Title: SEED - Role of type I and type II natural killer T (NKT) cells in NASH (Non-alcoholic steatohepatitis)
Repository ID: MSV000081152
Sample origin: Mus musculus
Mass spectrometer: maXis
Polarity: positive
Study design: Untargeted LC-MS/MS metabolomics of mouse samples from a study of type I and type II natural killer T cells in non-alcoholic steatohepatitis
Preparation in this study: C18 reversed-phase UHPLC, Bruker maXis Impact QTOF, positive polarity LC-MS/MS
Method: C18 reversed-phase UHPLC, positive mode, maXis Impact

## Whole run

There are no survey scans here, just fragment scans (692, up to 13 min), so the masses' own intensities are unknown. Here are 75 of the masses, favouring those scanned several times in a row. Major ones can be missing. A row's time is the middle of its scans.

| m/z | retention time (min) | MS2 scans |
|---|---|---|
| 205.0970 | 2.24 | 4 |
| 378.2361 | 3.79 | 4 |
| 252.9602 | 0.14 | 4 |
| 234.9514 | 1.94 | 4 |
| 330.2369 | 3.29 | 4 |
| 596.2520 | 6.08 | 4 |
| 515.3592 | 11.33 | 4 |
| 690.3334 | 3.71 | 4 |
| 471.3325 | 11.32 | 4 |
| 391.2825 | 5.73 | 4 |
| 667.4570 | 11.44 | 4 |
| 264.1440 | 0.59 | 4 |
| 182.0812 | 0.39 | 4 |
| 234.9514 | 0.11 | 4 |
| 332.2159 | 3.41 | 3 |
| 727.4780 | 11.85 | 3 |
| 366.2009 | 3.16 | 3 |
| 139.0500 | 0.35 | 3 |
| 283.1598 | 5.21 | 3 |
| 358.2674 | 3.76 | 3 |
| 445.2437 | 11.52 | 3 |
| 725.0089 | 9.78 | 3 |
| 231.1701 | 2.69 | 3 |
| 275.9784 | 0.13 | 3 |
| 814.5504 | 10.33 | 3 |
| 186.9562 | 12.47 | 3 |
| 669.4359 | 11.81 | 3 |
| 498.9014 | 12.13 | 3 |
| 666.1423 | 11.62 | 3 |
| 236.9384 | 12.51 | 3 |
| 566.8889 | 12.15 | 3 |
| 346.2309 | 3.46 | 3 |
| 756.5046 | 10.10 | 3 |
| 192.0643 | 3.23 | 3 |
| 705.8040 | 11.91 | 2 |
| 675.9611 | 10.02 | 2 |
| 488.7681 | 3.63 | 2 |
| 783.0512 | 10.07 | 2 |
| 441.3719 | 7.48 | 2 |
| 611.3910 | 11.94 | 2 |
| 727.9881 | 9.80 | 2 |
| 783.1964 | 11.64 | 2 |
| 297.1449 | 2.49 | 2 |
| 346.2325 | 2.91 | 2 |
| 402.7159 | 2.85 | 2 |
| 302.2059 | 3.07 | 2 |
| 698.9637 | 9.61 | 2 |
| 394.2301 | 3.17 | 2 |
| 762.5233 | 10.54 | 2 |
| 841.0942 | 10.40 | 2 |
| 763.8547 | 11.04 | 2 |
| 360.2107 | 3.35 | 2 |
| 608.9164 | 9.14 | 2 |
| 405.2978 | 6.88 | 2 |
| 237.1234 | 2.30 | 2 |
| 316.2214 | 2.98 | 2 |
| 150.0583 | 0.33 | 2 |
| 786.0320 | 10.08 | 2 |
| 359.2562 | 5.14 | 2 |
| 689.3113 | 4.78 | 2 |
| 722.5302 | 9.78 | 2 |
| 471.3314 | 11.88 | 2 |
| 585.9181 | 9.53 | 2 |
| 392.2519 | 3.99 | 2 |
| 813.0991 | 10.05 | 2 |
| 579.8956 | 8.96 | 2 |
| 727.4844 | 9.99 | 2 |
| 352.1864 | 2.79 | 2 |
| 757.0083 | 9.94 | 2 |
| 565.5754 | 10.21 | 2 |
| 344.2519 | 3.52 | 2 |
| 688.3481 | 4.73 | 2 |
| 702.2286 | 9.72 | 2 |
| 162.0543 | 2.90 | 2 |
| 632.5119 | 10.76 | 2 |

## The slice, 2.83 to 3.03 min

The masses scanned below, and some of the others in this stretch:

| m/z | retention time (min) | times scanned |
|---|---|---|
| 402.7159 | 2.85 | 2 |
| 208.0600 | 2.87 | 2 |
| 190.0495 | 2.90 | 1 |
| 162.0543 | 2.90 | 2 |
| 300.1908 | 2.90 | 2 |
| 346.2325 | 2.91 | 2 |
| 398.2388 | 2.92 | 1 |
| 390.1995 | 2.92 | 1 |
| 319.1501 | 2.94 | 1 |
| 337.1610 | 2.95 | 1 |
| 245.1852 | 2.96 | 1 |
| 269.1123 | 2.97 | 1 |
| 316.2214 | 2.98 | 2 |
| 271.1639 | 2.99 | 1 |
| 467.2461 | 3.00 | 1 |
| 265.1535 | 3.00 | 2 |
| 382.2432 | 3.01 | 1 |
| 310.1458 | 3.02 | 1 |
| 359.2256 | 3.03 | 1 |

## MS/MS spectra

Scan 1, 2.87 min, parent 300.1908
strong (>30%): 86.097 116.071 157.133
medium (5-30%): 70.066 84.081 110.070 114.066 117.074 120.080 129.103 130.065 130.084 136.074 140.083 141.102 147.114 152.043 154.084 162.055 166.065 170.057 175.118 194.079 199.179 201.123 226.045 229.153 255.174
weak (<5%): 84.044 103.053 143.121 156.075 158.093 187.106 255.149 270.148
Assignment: Ion C14H26N3O4+, likely [M+H]+ of C14H25N3O4; structure open.
Peak assignments:
229.153 = C11H21N2O3+ (loss of C3H5NO)
201.123 = C9H17N2O3+ (loss of C5H9NO)
199.179 = C11H23N2O+
187.106 = C8H15N2O3+
162.055 = C9H8NO2+
157.133 = C8H17N2O+
156.075 = C6H10N3O2+
141.102 = C7H13N2O+
136.074 = C8H10NO+
130.065 = C9H8N+
120.080 = C8H10N+
116.071 = C5H10NO2+
114.066 = C4H8N3O+
103.053 = C8H7+
86.097 = C5H12N+
84.081 = C5H10N+
84.044 = C4H6NO+
70.066 = C4H8N+

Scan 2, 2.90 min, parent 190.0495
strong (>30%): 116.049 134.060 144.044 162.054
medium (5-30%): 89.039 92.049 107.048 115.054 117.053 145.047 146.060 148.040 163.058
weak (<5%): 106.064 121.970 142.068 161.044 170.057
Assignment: Ion formula C10H8NO3+; adduct and structure open.
Peak assignments:
162.054 = C9H8NO2+ (loss of CO)
146.060 = C9H8NO+ (loss of CO2)
144.044 = C9H6NO+ (loss of CH2O2)
134.060 = C8H8NO+ (loss of C2O2)
116.049 = C8H6N+ (loss of C2H2O3)
115.054 = C9H7+ (loss of CHNO3)
107.048 = C7H7O+ (loss of C3HNO2)
92.049 = C6H6N+ (loss of C4H2O3)
89.039 = C7H5+

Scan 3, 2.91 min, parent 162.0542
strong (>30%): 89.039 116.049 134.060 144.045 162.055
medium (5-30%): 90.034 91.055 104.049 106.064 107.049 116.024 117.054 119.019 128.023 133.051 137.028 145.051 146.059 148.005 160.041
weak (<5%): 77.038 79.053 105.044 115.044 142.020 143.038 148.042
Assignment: Ion formula C9H8NO2+; adduct and structure open. Class: Quinolines and derivatives.
Peak assignments:
162.055 = precursor
145.051 = C9H7NO+•
144.045 = C9H6NO+ (loss of H2O)
134.060 = C8H8NO+ (loss of CO)
116.049 = C8H6N+ (loss of CH2O2)
107.049 = C7H7O+ (loss of C2HNO)
106.064 = C7H8N+ (loss of C2O2)
104.049 = C7H6N+ (loss of C2H2O2)
91.055 = C7H7+ (loss of C2HNO2)
90.034 = C6H4N+ (loss of C3H4O2)
89.039 = C7H5+ (loss of C2H3NO2)

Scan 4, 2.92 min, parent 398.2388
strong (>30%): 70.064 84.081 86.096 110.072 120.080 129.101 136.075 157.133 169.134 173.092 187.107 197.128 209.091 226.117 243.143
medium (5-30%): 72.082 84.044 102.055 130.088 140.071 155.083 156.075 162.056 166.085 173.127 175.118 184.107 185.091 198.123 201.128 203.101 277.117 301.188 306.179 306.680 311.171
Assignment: Fragments with one fitting formula: 156.075 C6H10N3O2+, 136.075 C8H10NO+, 120.080 C8H10N+, 102.055 C4H8NO2+, 86.096 C5H12N+, 84.081 C5H10N+, 84.044 C4H6NO+, 70.064 C4H8N+. Often a marker: 136.075 (tyrosine immonium), 120.080 (phenylalanine immonium), 86.096 (leucine or isoleucine immonium); isomers are possible.

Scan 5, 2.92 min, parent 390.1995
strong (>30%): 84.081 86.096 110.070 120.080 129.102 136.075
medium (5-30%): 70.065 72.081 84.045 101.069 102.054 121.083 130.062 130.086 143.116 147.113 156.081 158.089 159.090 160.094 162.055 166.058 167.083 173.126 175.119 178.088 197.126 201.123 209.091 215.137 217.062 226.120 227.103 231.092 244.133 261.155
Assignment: Fragments with one fitting formula: 159.090 C10H11N2+, 136.075 C8H10NO+, 130.086 C6H12NO2+, 120.080 C8H10N+, 110.070 C5H8N3+, 102.054 C4H8NO2+, 86.096 C5H12N+, 84.081 C5H10N+, 72.081 C4H10N+, 70.065 C4H8N+. Often a marker: 159.090 (tryptophan immonium), 136.075 (tyrosine immonium), 120.080 (phenylalanine immonium); isomers are possible.

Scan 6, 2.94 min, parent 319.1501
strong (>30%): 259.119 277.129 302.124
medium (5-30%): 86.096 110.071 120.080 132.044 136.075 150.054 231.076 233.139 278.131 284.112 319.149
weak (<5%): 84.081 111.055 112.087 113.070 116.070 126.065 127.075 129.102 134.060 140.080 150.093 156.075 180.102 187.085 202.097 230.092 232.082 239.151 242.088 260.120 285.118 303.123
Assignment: Ion formula probably C14H19N6O3+. A better scan would help confirm this.
Peak assignments:
319.149 = precursor
302.124 = C14H16N5O3+ (loss of NH3)
284.112 = C14H14N5O2+ (loss of H2O + NH3)
277.129 = C13H17N4O3+ (loss of CH2N2)
259.119 = C13H15N4O2+ (loss of CH4N2O)
233.139 = C12H17N4O+ (loss of C2H2N2O2)
231.076 = C12H11N2O3+ (loss of C2H8N4)
150.054 = C8H8NO2+
136.075 = C8H10NO+
132.044 = C8H6NO+
120.080 = C8H10N+
110.071 = C5H8N3+
86.096 = C5H12N+
84.081 = C5H10N+

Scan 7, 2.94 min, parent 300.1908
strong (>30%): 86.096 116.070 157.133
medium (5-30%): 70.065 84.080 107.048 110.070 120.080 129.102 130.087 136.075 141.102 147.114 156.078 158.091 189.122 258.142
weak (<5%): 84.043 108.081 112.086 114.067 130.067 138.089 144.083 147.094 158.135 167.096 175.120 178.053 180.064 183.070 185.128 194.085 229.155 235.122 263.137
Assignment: Ion C14H26N3O4+, likely [M+H]+ of C14H25N3O4; structure open. Class: Carboxylic acids and derivatives.
Peak assignments:
258.142 = C11H20N3O4+ (loss of C3H6)
189.122 = C8H17N2O3+
158.091 = C6H12N3O2+
157.133 = C8H17N2O+
141.102 = C7H13N2O+
136.075 = C8H10NO+
129.102 = C6H13N2O+
120.080 = C8H10N+
116.070 = C5H10NO2+
110.070 = C5H8N3+
107.048 = C7H7O+
86.096 = C5H12N+
84.080 = C5H10N+
70.065 = C4H8N+
Candidates for C14H25N3O4 [M+H]+, with the chance of each:
Ala-Ile-Pro, CCC(C)C(NC(=O)C(C)N)C(=O)N1CCCC1C(=O)O (0.50)
Ala-Leu-Pro, CC(C)CC(NC(=O)C(C)N)C(=O)N1CCCC1C(=O)O (0.04)
Leu-Ala-Pro, CC(C)CC(N)C(=O)NC(C)C(=O)N1CCCC1C(=O)O (0.03)
none of these (0.43)

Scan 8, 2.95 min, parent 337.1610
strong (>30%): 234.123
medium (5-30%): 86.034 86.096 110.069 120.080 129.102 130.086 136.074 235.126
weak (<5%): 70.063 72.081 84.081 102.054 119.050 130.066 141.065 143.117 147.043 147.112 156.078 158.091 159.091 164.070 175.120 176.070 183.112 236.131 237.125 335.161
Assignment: Ion formula probably C14H21N6O4+. This ion alone may not settle the call.
Peak assignments:
234.123 = C12H16N3O2+
130.086 = C6H12NO2+
129.102 = C6H13N2O+
120.080 = C8H10N+
86.096 = C5H12N+
84.081 = C5H10N+
72.081 = C4H10N+

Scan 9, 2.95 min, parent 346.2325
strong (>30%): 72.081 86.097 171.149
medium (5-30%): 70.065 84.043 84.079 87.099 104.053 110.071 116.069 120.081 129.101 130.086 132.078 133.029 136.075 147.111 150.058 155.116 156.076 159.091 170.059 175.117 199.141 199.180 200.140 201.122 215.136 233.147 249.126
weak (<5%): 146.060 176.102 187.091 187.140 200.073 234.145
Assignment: Ion C16H32N3O5+, likely [M+H]+ of C16H31N3O5; structure open.
Peak assignments:
233.147 = C10H21N2O4+
201.122 = C9H17N2O3+
199.180 = C11H23N2O+
176.102 = C6H14N3O3+
171.149 = C9H19N2O+
170.059 = C11H8NO+
159.091 = C10H11N2+
156.076 = C6H10N3O2+
155.116 = C8H15N2O+
146.060 = C9H8NO+
136.075 = C8H10NO+
130.086 = C6H12NO2+
129.101 = C6H13N2O+
120.081 = C8H10N+
116.069 = C5H10NO2+
110.071 = C5H8N3+
86.097 = C5H12N+
84.079 = C5H10N+
84.043 = C4H6NO+
72.081 = C4H10N+
70.065 = C4H8N+

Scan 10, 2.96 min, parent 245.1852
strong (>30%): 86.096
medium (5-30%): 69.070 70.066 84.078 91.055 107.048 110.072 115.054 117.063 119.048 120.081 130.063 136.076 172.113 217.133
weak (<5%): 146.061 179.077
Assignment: Ion C12H25N2O3+, likely [M+H]+ of C12H24N2O3; structure open. Class: Carboxylic acids and derivatives.
Peak assignments:
120.081 = C8H10N+
119.048 = C8H7O+
115.054 = C9H7+
107.048 = C7H7O+
91.055 = C7H7+
86.096 = C5H12N+
69.070 = C5H9+

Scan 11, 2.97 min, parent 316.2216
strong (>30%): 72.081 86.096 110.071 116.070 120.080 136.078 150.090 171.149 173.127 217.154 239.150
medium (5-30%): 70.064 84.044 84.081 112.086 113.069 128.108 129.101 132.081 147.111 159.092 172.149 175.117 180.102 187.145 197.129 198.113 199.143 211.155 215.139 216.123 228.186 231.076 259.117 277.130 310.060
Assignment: Ion C15H30N3O4+, likely [M+H]+ of C15H29N3O4; structure open.
Peak assignments:
239.150 = C13H21NO3+•
217.154 = C10H21N2O3+ (loss of C5H9NO)
216.123 = C10H18NO4+
199.143 = C10H19N2O2+
173.127 = C8H17N2O2+
171.149 = C9H19N2O+
159.092 = C10H11N2+
150.090 = C9H12NO+
132.081 = C9H10N+
120.080 = C8H10N+
116.070 = C5H10NO2+
112.086 = C5H10N3+
110.071 = C5H8N3+
86.096 = C5H12N+
84.081 = C5H10N+
84.044 = C4H6NO+
72.081 = C4H10N+
70.064 = C4H8N+

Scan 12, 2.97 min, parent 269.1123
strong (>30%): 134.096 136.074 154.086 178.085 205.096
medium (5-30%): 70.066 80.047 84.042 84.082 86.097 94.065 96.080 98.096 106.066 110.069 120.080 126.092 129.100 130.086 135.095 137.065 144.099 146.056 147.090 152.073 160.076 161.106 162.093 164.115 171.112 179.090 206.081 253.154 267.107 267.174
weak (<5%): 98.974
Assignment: Ion formula C12H17N2O5+; adduct and structure open. Class: Carboxylic acids and derivatives.
Peak assignments:
206.081 = C11H12NO3+ (loss of CH5NO2)
205.096 = C11H13N2O2+ (loss of CH2O2 + H2O)
178.085 = C10H12NO2+ (loss of C2H5NO3)
171.112 = C8H15N2O2+ (loss of C4H2O3)
161.106 = C10H13N2+
154.086 = C8H12NO2+
147.090 = C9H11N2+
136.074 = C8H10NO+
134.096 = C9H12N+
130.086 = C6H12NO2+
120.080 = C8H10N+
98.096 = C6H12N+
96.080 = C6H10N+
94.065 = C6H8N+

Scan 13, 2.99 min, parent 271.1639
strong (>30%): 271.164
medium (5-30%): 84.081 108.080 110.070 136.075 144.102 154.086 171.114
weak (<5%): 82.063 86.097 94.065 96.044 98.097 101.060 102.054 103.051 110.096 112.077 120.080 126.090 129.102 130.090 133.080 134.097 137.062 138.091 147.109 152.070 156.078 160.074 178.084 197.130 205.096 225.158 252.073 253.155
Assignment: Ion C13H23N2O4+, likely [M+H]+ of C13H22N2O4; structure open. A better scan would help confirm this.
Peak assignments:
271.164 = precursor
253.155 = C13H21N2O3+ (loss of H2O)
225.158 = C12H21N2O2+ (loss of CH2O2)
205.096 = C11H13N2O2+
160.074 = C10H10NO+
154.086 = C8H12NO2+
152.070 = C8H10NO2+
144.102 = C7H14NO2+
138.091 = C8H12NO+
136.075 = C8H10NO+
134.097 = C9H12N+
129.102 = C6H13N2O+
126.090 = C7H12NO+
120.080 = C8H10N+
110.096 = C7H12N+
108.080 = C7H10N+
102.054 = C4H8NO2+
98.097 = C6H12N+
96.044 = C5H6NO+
94.065 = C6H8N+
86.097 = C5H12N+
84.081 = C5H10N+

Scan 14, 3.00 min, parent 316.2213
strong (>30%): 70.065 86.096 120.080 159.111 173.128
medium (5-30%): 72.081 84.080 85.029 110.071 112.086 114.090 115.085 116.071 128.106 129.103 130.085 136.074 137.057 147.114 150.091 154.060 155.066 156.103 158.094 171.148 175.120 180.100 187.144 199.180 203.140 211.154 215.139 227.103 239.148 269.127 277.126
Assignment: Ion C15H30N3O4+, likely [M+H]+ of C15H29N3O4; structure open.
Peak assignments:
215.139 = C10H19N2O3+
199.180 = C11H23N2O+
187.144 = C9H19N2O2+
173.128 = C8H17N2O2+
171.148 = C9H19N2O+
159.111 = C7H15N2O2+
154.060 = C6H8N3O2+
150.091 = C9H12NO+
130.085 = C6H12NO2+
128.106 = C7H14NO+
120.080 = C8H10N+
116.071 = C5H10NO2+
115.085 = C5H11N2O+
114.090 = C6H12NO+
112.086 = C5H10N3+
110.071 = C5H8N3+
86.096 = C5H12N+
85.029 = C4H5O2+
84.080 = C5H10N+
72.081 = C4H10N+
70.065 = C4H8N+

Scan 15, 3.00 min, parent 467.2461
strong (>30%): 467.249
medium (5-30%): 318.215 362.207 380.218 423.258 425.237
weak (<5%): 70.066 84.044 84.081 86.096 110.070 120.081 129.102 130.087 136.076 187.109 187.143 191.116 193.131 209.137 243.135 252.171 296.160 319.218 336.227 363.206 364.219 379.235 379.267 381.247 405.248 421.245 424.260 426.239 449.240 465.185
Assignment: Ion formula probably C22H35N4O7+.
Peak assignments:
467.249 = precursor
425.237 = C20H33N4O6+ (loss of C2H2O)
423.258 = C21H35N4O5+ (loss of CO2)
405.248 = C21H33N4O4+ (loss of CH2O3)
381.247 = C19H33N4O4+ (loss of C3H2O3)
379.267 = C20H35N4O3+ (loss of C2O4)
379.235 = C21H33NO5+•
336.227 = C18H30N3O3+
318.215 = C18H28N3O2+
296.160 = C14H22N3O4+
209.137 = C9H21O5+
187.143 = C9H19N2O2+
136.076 = C8H10NO+
129.102 = C6H13N2O+
120.081 = C8H10N+
110.070 = C5H8N3+
86.096 = C5H12N+
84.081 = C5H10N+
84.044 = C4H6NO+
70.066 = C4H8N+
Candidates for C22H34N4O7 [M+H]+, with the chance of each:
CC(=O)NC(CCCCN=c1ccn(CCCCC(NC(C)=O)C(=O)O)c(C)c1O)C(=O)O (0.23)
none of these (0.77)

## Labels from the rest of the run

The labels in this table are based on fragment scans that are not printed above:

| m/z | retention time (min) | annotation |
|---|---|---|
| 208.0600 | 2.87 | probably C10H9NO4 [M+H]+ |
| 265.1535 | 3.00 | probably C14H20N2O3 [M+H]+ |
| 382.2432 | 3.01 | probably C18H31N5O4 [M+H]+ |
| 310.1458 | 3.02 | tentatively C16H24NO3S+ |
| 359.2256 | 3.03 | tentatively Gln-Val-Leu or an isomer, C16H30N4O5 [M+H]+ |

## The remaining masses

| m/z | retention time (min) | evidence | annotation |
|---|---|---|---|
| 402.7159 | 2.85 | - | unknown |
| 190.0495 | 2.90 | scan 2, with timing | probably [M+H-H2O]+ of the molecule that gives 208.0600 (C10H9NO4) |
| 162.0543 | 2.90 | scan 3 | C9H8NO2+ |
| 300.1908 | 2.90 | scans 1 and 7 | probably C14H25N3O4 [M+H]+ |
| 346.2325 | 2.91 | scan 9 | probably C16H31N3O5 [M+H]+ |
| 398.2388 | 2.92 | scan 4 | unknown |
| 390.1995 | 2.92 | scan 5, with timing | probably [M+2Na-H]+ of the molecule that gives 346.2325 (C16H31N3O5) |
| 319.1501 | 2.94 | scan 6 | tentatively C14H19N6O3+ |
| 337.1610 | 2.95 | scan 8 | tentatively C14H21N6O4+ |
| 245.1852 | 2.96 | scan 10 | probably C12H24N2O3 [M+H]+ |
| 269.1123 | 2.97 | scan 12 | C12H17N2O5+ |
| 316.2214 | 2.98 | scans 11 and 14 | probably C15H29N3O4 [M+H]+ |
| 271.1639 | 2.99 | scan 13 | probably C13H22N2O4 [M+H]+ |
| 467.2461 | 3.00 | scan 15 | tentatively C22H35N4O7+ |

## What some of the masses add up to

- At 2.87 min, 2 masses probably come from one molecule, C10H9NO4: 208.0600 [M+H]+ and 190.0495 [M+H-H2O]+.
- At 2.91 min, 2 masses probably come from one molecule, C16H31N3O5: 346.2325 [M+H]+ and 390.1995 [M+2Na-H]+.